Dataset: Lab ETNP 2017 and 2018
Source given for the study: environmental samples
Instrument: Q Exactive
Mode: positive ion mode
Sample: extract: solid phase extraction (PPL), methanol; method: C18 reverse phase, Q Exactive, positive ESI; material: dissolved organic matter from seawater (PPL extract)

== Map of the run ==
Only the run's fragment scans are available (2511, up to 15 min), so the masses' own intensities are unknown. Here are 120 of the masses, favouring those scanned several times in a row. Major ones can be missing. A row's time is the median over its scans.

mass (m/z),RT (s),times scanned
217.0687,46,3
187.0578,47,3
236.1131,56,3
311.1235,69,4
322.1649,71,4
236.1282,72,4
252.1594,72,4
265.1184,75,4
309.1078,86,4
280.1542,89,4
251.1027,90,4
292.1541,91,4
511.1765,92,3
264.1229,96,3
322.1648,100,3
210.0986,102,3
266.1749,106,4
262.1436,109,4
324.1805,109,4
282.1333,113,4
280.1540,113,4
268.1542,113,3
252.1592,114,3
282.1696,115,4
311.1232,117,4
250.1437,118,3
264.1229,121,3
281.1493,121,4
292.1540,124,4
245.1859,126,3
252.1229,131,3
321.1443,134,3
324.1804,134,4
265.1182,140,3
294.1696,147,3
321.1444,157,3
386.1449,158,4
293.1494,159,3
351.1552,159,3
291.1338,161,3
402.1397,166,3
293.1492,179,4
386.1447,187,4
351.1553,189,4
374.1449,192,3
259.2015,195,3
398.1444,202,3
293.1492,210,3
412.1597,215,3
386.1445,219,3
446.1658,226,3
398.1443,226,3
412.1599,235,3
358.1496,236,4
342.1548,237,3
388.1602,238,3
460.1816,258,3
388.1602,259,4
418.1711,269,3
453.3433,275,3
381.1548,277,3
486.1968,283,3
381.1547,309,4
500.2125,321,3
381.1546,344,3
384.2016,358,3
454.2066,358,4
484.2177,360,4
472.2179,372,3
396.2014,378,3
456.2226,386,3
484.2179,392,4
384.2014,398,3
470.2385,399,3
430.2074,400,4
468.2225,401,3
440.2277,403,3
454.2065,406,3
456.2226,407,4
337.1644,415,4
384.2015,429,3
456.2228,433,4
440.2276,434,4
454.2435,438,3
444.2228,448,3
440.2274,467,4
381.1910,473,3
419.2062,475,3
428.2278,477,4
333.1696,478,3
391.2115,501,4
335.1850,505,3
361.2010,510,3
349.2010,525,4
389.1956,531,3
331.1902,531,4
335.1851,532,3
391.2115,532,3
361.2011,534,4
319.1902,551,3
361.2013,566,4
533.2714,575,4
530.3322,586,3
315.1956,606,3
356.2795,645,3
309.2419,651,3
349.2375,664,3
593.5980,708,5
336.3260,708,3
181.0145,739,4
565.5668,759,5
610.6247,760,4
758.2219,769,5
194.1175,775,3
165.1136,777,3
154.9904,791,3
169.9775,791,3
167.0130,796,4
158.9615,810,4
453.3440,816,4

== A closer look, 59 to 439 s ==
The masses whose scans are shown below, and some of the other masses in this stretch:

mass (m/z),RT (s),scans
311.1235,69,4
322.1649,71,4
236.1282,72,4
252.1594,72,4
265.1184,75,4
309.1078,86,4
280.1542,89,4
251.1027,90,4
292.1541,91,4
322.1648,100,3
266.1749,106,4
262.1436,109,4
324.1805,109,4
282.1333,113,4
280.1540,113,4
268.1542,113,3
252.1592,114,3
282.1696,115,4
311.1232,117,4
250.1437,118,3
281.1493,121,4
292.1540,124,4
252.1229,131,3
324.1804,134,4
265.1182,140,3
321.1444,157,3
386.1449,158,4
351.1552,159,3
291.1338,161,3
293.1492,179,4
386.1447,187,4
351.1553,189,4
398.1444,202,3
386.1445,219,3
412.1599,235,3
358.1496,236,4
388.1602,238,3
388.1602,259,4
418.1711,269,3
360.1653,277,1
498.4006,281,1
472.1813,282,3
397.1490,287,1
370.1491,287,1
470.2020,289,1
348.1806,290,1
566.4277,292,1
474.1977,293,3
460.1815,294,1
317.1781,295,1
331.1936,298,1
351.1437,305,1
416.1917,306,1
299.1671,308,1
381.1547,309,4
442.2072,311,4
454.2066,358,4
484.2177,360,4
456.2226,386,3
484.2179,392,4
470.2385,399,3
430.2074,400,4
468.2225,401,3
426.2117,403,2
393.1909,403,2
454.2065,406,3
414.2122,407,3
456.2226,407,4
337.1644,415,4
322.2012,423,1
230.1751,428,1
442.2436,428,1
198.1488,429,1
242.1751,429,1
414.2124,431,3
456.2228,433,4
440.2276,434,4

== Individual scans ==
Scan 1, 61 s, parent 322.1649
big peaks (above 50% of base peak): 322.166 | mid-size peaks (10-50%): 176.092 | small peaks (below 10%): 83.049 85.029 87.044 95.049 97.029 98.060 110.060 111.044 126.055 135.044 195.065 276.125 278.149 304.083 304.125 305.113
Best ion formula, uncertain: C17H24NO5+. (p = 0.72).
Peak formulas, by exact mass:
- 83.049 = C5H7O+
- 85.029 = C4H5O2+
- 87.044 = C4H7O2+
- 95.049 = C6H7O+
- 97.029 = C5H5O2+
- 98.060 = C5H8NO+
- 110.060 = C6H8NO+
- 111.044 = C6H7O2+
- 126.055 = C6H8NO2+
- 135.044 = C8H7O2+
- 176.092 = C7H14NO4+
- 195.065 = C10H11O4+
- 322.166 = precursor

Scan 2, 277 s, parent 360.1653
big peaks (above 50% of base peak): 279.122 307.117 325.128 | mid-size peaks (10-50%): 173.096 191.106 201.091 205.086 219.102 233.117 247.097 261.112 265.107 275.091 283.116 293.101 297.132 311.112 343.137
C16H26NO8+; most likely C16H22O8 as [M+NH4]+. No structure assigned. (p = 0.98).
Peak formulas, by exact mass:
- 173.096 = C12H13O+
- 191.106 = C12H15O2+
- 201.091 = C13H13O2+
- 219.102 = C13H15O3+
- 233.117 = C14H17O3+
- 247.097 = C14H15O4+
- 261.112 = C15H17O4+
- 265.107 = C14H17O5+
- 275.091 = C15H15O5+
- 279.122 = C15H19O5+
- 283.116 = C14H19O6+
- 293.101 = C15H17O6+
- 297.132 = C15H21O6+
- 307.117 = C16H19O6+
- 311.112 = C15H19O7+
- 325.128 = C16H21O7+

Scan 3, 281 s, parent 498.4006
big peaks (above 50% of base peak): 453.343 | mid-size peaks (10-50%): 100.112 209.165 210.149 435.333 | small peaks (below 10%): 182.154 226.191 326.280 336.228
Best ion formula, uncertain: C25H56NO8+. The call may need more than this one scan. (p = 0.62).
Peak formulas, by exact mass:
- 182.154 = C11H20NO+
- 210.149 = C12H20NO2+
- 435.333 = C23H47O7+
- 453.343 = C23H49O8+
Structure candidates for C25H52O8 [M+NH4]+, most likely first:
- CCCCCCCCCCCOCCOCCOCCOCCOCCOCCOCCO 0.35
- something else 0.65

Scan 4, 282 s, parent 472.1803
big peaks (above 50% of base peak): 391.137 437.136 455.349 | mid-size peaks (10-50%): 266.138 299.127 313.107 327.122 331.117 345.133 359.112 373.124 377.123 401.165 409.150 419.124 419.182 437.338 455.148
Composition C21H30NO11+; not identified further.

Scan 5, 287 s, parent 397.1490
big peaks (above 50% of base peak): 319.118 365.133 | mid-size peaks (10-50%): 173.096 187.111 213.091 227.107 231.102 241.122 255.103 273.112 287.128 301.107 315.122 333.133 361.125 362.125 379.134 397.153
C19H25O9+; most likely C19H24O9 as [M+H]+. No structure assigned. (p = 0.93).
Peak formulas, by exact mass:
- 173.096 = C12H13O+
- 187.111 = C13H15O+
- 213.091 = C14H13O2+
- 227.107 = C15H15O2+
- 231.102 = C14H15O3+
- 241.122 = C16H17O2+
- 273.112 = C16H17O4+
- 287.128 = C17H19O4+
- 301.107 = C17H17O5+
- 315.122 = C18H19O5+
- 319.118 = C17H19O6+
- 333.133 = C18H21O6+
- 397.153 = precursor

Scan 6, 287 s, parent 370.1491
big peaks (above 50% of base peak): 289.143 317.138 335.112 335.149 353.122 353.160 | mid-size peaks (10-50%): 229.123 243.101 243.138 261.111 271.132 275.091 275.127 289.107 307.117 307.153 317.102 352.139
Composition C17H24NO8+; not identified further. (p = 0.99).
Peak formulas, by exact mass:
- 229.123 = C15H17O2+
- 243.101 = C15H15O3+
- 243.138 = C16H19O2+
- 261.111 = C15H17O4+
- 275.091 = C15H15O5+
- 275.127 = C16H19O4+
- 289.107 = C16H17O5+
- 307.117 = C16H19O6+
- 317.102 = C17H17O6+
- 335.112 = C17H19O7+
- 352.139 = C17H22NO7+
- 353.122 = C17H21O8+

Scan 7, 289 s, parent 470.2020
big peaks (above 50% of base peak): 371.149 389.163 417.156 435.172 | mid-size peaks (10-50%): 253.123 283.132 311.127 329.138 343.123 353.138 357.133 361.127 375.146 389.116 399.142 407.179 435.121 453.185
Composition C22H32NO10+; not identified further.

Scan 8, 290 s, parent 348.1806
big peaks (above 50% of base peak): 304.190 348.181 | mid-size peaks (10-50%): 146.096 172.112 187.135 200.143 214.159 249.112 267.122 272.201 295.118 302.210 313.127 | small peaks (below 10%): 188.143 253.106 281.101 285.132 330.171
Best ion formula, uncertain: C19H26NO5+. A better scan would help confirm this. (p = 0.70).
Peak formulas, by exact mass:
- 146.096 = C10H12N+
- 172.112 = C12H14N+
- 187.135 = C13H17N+•
- 188.143 = C13H18N+
- 200.143 = C14H18N+
- 214.159 = C15H20N+
- 249.112 = C14H17O4+
- 253.106 = C13H17O5+
- 267.122 = C14H19O5+
- 304.190 = C18H26NO3+
- 330.171 = C19H24NO4+
- 348.181 = precursor

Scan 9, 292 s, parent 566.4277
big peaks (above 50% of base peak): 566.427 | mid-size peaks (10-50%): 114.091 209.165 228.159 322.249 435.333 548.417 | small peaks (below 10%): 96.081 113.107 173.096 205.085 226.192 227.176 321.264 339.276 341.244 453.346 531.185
Tentatively O=C1CCCCCNC(=O)CCCCCNC(=O)CCCCCNC(=O)CCCCCNC(=O)CCCCCN1 (C30H55N5O5, [M+H]+). (p = 0.58).
Peak formulas, by exact mass:
- 96.081 = C6H10N+
- 113.107 = C6H13N2+
- 114.091 = C6H12NO+
- 209.165 = C12H21N2O+
- 226.192 = C12H24N3O+
- 227.176 = C12H23N2O2+
- 228.159 = C12H22NO3+
- 322.249 = C18H32N3O2+
- 339.276 = C18H35N4O2+
- 341.244 = C18H33N2O4+
- 435.333 = C24H43N4O3+
- 548.417 = C30H54N5O4+
- 566.427 = precursor
Structure candidates for C30H55N5O5 [M+H]+, most likely first:
- O=C1CCCCCNC(=O)CCCCCNC(=O)CCCCCNC(=O)CCCCCNC(=O)CCCCCN1 0.58
- something else 0.42

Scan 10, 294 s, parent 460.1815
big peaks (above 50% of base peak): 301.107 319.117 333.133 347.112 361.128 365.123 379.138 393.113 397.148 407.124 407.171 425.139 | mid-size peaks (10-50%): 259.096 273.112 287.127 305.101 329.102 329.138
C20H30NO11+; most likely C20H26O11 as [M+NH4]+. No structure assigned. (p = 0.96).
Peak formulas, by exact mass:
- 287.127 = C17H19O4+
- 301.107 = C17H17O5+
- 319.117 = C17H19O6+
- 329.102 = C18H17O6+
- 329.138 = C19H21O5+
- 333.133 = C18H21O6+
- 347.112 = C18H19O7+
- 361.128 = C19H21O7+
- 365.123 = C18H21O8+
- 379.138 = C19H23O8+

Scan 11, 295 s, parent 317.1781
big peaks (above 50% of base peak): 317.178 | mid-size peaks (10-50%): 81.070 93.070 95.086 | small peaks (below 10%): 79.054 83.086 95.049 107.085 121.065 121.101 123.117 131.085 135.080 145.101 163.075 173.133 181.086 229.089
Tentative formulas, best first: C16H29O4S+ 0.55. The first would be C16H28O4S as [M+H]+. If C16H29O4S+: assigned product ions: 229.089 C11H17O3S+, 181.086 C10H13O3+, 173.133 C13H17+, 163.075 C10H11O2+, 145.101 C11H13+, 135.080 C9H11O+, 131.085 C10H11+, 123.117 C9H15+, 121.101 C9H13+, 121.065 C8H9O+, 107.085 C8H11+, 95.086 C7H11+, 95.049 C6H7O+, 93.070 C7H9+, 83.086 C6H11+, 81.070 C6H9+, 79.054 C6H7+.

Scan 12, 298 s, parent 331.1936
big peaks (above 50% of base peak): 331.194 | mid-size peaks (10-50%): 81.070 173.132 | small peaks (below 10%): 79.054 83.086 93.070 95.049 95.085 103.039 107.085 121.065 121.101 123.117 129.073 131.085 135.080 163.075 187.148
Tentative formulas, best first: C17H31O4S+ 0.64. The first would be C17H30O4S as [M+H]+. If C17H31O4S+: fragments: 187.148 C14H19+, 173.132 C13H17+, 163.075 C10H11O2+, 135.080 C9H11O+, 131.085 C10H11+, 129.073 C7H13S+, 123.117 C9H15+, 121.101 C9H13+, 121.065 C8H9O+, 107.085 C8H11+, 103.039 C4H7O3+, 95.085 C7H11+, 95.049 C6H7O+, 93.070 C7H9+, 83.086 C6H11+, 81.070 C6H9+, 79.054 C6H7+.

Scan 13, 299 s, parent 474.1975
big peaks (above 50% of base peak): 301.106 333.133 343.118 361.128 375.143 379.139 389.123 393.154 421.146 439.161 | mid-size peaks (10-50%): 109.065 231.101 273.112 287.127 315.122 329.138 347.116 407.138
C21H32NO11+; most likely C21H28O11 as [M+NH4]+. No structure assigned. (p = 0.90).
Peak formulas, by exact mass:
- 109.065 = C7H9O+
- 231.101 = C14H15O3+
- 315.122 = C18H19O5+
- 329.138 = C19H21O5+
- 333.133 = C18H21O6+
- 343.118 = C19H19O6+
- 361.128 = C19H21O7+
- 375.143 = C20H23O7+
- 379.139 = C19H23O8+
- 389.123 = C20H21O8+
- 393.154 = C20H25O8+

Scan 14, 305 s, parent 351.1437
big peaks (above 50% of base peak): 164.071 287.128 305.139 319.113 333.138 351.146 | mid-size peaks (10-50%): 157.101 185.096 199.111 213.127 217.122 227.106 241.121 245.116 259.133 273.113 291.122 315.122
Precursor loses 2 H2O to 315.122, CH2O2 to 305.139, C2H4O2 to 291.122, CH2O2 + H2O to 287.128. Fragments with one fitting formula: 157.101 C12H13+.

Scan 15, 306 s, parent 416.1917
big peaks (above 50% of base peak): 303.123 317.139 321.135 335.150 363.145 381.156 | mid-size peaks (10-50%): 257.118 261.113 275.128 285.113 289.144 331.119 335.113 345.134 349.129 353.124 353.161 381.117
C19H30NO9+; most likely C19H26O9 as [M+NH4]+. No structure assigned.

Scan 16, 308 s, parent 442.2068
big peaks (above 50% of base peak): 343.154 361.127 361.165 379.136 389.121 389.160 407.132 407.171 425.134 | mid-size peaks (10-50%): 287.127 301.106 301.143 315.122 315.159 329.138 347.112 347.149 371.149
C21H32NO9+; most likely C21H28O9 as [M+NH4]+. No structure assigned.

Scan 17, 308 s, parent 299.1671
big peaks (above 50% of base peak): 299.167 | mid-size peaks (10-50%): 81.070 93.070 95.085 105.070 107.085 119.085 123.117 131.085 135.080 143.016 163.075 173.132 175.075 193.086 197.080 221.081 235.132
Best ion formula, uncertain: C16H27O3S+. A better scan would help confirm this. (p = 0.73).
Peak formulas, by exact mass:
- 81.070 = C6H9+
- 93.070 = C7H9+
- 95.085 = C7H11+
- 105.070 = C8H9+
- 107.085 = C8H11+
- 119.085 = C9H11+
- 123.117 = C9H15+
- 131.085 = C10H11+
- 135.080 = C9H11O+
- 143.016 = C6H7O2S+
- 163.075 = C10H11O2+
- 173.132 = C13H17+
- 193.086 = C11H13O3+
- 235.132 = C14H19O3+
- 299.167 = precursor

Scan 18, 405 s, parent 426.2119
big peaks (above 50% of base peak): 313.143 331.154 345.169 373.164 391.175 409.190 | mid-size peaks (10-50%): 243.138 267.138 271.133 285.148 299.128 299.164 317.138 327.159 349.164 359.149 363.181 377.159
C21H32NO8+; most likely C21H28O8 as [M+NH4]+. No structure assigned. (p = 0.96).
Peak formulas, by exact mass:
- 243.138 = C16H19O2+
- 267.138 = C18H19O2+
- 285.148 = C18H21O3+
- 299.128 = C18H19O4+
- 299.164 = C19H23O3+
- 313.143 = C19H21O4+
- 317.138 = C18H21O5+
- 327.159 = C20H23O4+
- 331.154 = C19H23O5+
- 345.169 = C20H25O5+
- 349.164 = C19H25O6+
- 359.149 = C20H23O6+
- 363.181 = C20H27O6+
- 373.164 = C21H25O6+
- 377.159 = C20H25O7+
- 391.175 = C21H27O7+

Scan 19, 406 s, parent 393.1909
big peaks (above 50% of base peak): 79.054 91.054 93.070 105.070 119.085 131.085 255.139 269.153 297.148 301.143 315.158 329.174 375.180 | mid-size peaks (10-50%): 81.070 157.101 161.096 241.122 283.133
Composition C21H29O7+; not identified further. (p = 0.99).
Peak formulas, by exact mass:
- 79.054 = C6H7+
- 81.070 = C6H9+
- 91.054 = C7H7+
- 93.070 = C7H9+
- 105.070 = C8H9+
- 119.085 = C9H11+
- 131.085 = C10H11+
- 157.101 = C12H13+
- 161.096 = C11H13O+
- 241.122 = C16H17O2+
- 255.139 = C17H19O2+
- 269.153 = C18H21O2+
- 283.133 = C18H19O3+
- 297.148 = C19H21O3+
- 301.143 = C18H21O4+
- 315.158 = C19H23O4+
- 329.174 = C20H25O4+
- 375.180 = C21H27O6+

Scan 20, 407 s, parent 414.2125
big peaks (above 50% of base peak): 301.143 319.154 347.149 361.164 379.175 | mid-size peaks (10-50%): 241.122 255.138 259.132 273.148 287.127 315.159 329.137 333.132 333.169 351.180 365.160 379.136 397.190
C20H32NO8+; most likely C20H28O8 as [M+NH4]+. No structure assigned. (p = 0.98).
Peak formulas, by exact mass:
- 255.138 = C17H19O2+
- 273.148 = C17H21O3+
- 287.127 = C17H19O4+
- 301.143 = C18H21O4+
- 315.159 = C19H23O4+
- 319.154 = C18H23O5+
- 329.137 = C19H21O5+
- 333.132 = C18H21O6+
- 333.169 = C19H25O5+
- 347.149 = C19H23O6+
- 351.180 = C19H27O6+
- 361.164 = C20H25O6+
- 365.160 = C19H25O7+
- 379.175 = C20H27O7+

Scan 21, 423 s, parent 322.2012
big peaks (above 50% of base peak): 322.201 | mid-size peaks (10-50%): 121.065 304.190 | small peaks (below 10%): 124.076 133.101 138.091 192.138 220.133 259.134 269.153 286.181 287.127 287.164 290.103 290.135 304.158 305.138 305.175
Composition C18H28NO4+; not identified further. (p = 1.00).
Peak formulas, by exact mass:
- 121.065 = C8H9O+
- 124.076 = C7H10NO+
- 133.101 = C10H13+
- 138.091 = C8H12NO+
- 192.138 = C12H18NO+
- 220.133 = C13H18NO2+
- 259.134 = C16H19O3+
- 269.153 = C18H21O2+
- 286.181 = C18H24NO2+
- 287.164 = C18H23O3+
- 304.190 = C18H26NO3+
- 305.175 = C18H25O4+
- 322.201 = precursor

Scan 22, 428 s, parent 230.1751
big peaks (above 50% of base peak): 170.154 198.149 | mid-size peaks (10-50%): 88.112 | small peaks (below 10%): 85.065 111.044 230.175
C12H24NO3+; most likely C12H23NO3 as [M+H]+. No structure assigned. (p = 1.00). Likely class: Fatty Acyls.
Peak formulas, by exact mass:
- 88.112 = C5H14N+
- 111.044 = C6H7O2+
- 170.154 = C10H20NO+
- 198.149 = C11H20NO2+
- 230.175 = precursor

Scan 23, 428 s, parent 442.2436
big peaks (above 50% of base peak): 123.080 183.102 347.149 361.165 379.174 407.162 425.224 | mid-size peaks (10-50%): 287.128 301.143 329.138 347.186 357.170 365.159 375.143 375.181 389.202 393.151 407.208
C22H36NO8+; most likely C22H32O8 as [M+NH4]+. No structure assigned. (p = 0.95).
Peak formulas, by exact mass:
- 123.080 = C8H11O+
- 183.102 = C10H15O3+
- 329.138 = C19H21O5+
- 347.149 = C19H23O6+
- 347.186 = C20H27O5+
- 357.170 = C21H25O5+
- 361.165 = C20H25O6+
- 365.159 = C19H25O7+
- 375.181 = C21H27O6+
- 379.174 = C20H27O7+

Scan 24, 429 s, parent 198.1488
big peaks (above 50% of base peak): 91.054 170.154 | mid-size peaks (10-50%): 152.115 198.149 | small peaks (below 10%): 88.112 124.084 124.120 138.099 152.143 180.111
Composition C11H20NO2+; not identified further. Possibly formed in the source. (p = 1.00).
Peak formulas, by exact mass:
- 88.112 = C5H14N+
- 91.054 = C7H7+
- 170.154 = C10H20NO+
- 198.149 = precursor

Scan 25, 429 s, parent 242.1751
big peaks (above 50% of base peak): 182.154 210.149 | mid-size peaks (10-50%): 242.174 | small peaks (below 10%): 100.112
C13H24NO3+; most likely C13H23NO3 as [M+H]+. No structure assigned. (p = 0.99).
Peak formulas, by exact mass:
- 100.112 = C6H14N+
- 182.154 = C11H20NO+
- 210.149 = C12H20NO2+
- 242.174 = precursor

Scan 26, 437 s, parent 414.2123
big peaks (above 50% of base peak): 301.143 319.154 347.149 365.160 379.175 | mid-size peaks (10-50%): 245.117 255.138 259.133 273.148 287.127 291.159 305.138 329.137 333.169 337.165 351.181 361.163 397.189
C20H32NO8+; most likely C20H28O8 as [M+NH4]+. No structure assigned. (p = 0.97).
Peak formulas, by exact mass:
- 255.138 = C17H19O2+
- 273.148 = C17H21O3+
- 287.127 = C17H19O4+
- 291.159 = C17H23O4+
- 301.143 = C18H21O4+
- 305.138 = C17H21O5+
- 319.154 = C18H23O5+
- 329.137 = C19H21O5+
- 333.169 = C19H25O5+
- 337.165 = C18H25O6+
- 347.149 = C19H23O6+
- 351.181 = C19H27O6+
- 365.160 = C19H25O7+
- 379.175 = C20H27O7+

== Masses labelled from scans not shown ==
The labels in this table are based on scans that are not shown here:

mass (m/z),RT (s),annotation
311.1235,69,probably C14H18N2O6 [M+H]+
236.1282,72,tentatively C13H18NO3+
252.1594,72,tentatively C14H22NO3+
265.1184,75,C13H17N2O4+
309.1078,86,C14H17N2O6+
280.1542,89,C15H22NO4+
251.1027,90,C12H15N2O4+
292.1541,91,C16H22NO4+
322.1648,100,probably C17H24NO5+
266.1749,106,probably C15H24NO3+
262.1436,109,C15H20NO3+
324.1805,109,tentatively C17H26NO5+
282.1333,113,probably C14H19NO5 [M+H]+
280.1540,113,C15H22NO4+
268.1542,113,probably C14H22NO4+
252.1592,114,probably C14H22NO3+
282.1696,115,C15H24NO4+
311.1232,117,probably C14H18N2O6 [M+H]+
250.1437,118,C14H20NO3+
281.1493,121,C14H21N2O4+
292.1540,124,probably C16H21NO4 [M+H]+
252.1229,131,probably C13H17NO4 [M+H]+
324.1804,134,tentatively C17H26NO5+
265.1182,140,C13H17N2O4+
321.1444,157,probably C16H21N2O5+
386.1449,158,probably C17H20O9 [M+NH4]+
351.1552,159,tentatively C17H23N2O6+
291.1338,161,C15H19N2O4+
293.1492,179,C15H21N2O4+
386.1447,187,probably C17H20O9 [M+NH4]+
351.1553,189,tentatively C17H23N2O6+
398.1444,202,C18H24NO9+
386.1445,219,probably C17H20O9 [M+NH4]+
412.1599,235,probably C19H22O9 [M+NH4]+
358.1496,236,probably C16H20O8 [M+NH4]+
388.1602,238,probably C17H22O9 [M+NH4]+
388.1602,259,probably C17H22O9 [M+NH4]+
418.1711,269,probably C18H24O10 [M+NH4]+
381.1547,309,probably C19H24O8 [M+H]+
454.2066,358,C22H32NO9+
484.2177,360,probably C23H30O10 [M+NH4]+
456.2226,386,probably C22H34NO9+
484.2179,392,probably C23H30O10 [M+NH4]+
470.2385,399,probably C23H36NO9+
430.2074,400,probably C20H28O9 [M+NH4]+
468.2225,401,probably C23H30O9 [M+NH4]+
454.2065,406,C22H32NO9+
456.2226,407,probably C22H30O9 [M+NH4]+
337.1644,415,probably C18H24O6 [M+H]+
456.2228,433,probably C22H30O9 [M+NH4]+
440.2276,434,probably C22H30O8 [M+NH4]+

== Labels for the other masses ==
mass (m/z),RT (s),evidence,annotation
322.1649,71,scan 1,tentatively C17H24NO5+
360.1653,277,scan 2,probably C16H22O8 [M+NH4]+
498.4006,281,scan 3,tentatively C25H56NO8+
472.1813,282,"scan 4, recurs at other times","probably C21H30NO11+ (perhaps background, or a peak's tail)"
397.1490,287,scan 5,probably C19H24O9 [M+H]+
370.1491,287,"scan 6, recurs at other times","C17H24NO8+ (perhaps background, or a peak's tail)"
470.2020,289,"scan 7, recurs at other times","probably C22H32NO10+ (perhaps background, or a peak's tail)"
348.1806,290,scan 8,tentatively C19H26NO5+
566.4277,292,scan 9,"tentatively O=C1CCCCCNC(=O)CCCCCNC(=O)CCCCCNC(=O)CCCCCNC(=O)CCCCCN1, C30H55N5O5 [M+H]+, usually a lab contaminant"
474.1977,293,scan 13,probably C21H28O11 [M+NH4]+
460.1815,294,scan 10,probably C20H26O11 [M+NH4]+
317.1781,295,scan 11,unlabelled
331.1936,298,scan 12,unlabelled
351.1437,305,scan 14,unlabelled
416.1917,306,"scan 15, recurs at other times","probably C19H26O9 [M+NH4]+ (perhaps background, or a peak's tail)"
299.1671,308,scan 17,tentatively C16H27O3S+
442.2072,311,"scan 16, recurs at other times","probably C21H28O9 [M+NH4]+ (perhaps background, or a peak's tail)"
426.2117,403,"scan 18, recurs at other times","probably C21H28O8 [M+NH4]+ (perhaps background, or a peak's tail)"
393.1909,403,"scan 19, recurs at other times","C21H29O7+ (perhaps background, or a peak's tail)"
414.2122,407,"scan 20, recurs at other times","probably C20H28O8 [M+NH4]+ (perhaps background, or a peak's tail)"
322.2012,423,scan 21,C18H28NO4+
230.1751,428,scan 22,probably C12H23NO3 [M+H]+
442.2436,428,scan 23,probably C22H32O8 [M+NH4]+
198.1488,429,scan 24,C11H20NO2+
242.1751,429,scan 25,probably C13H23NO3 [M+H]+
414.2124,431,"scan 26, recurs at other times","probably C20H28O8 [M+NH4]+ (perhaps background, or a peak's tail)"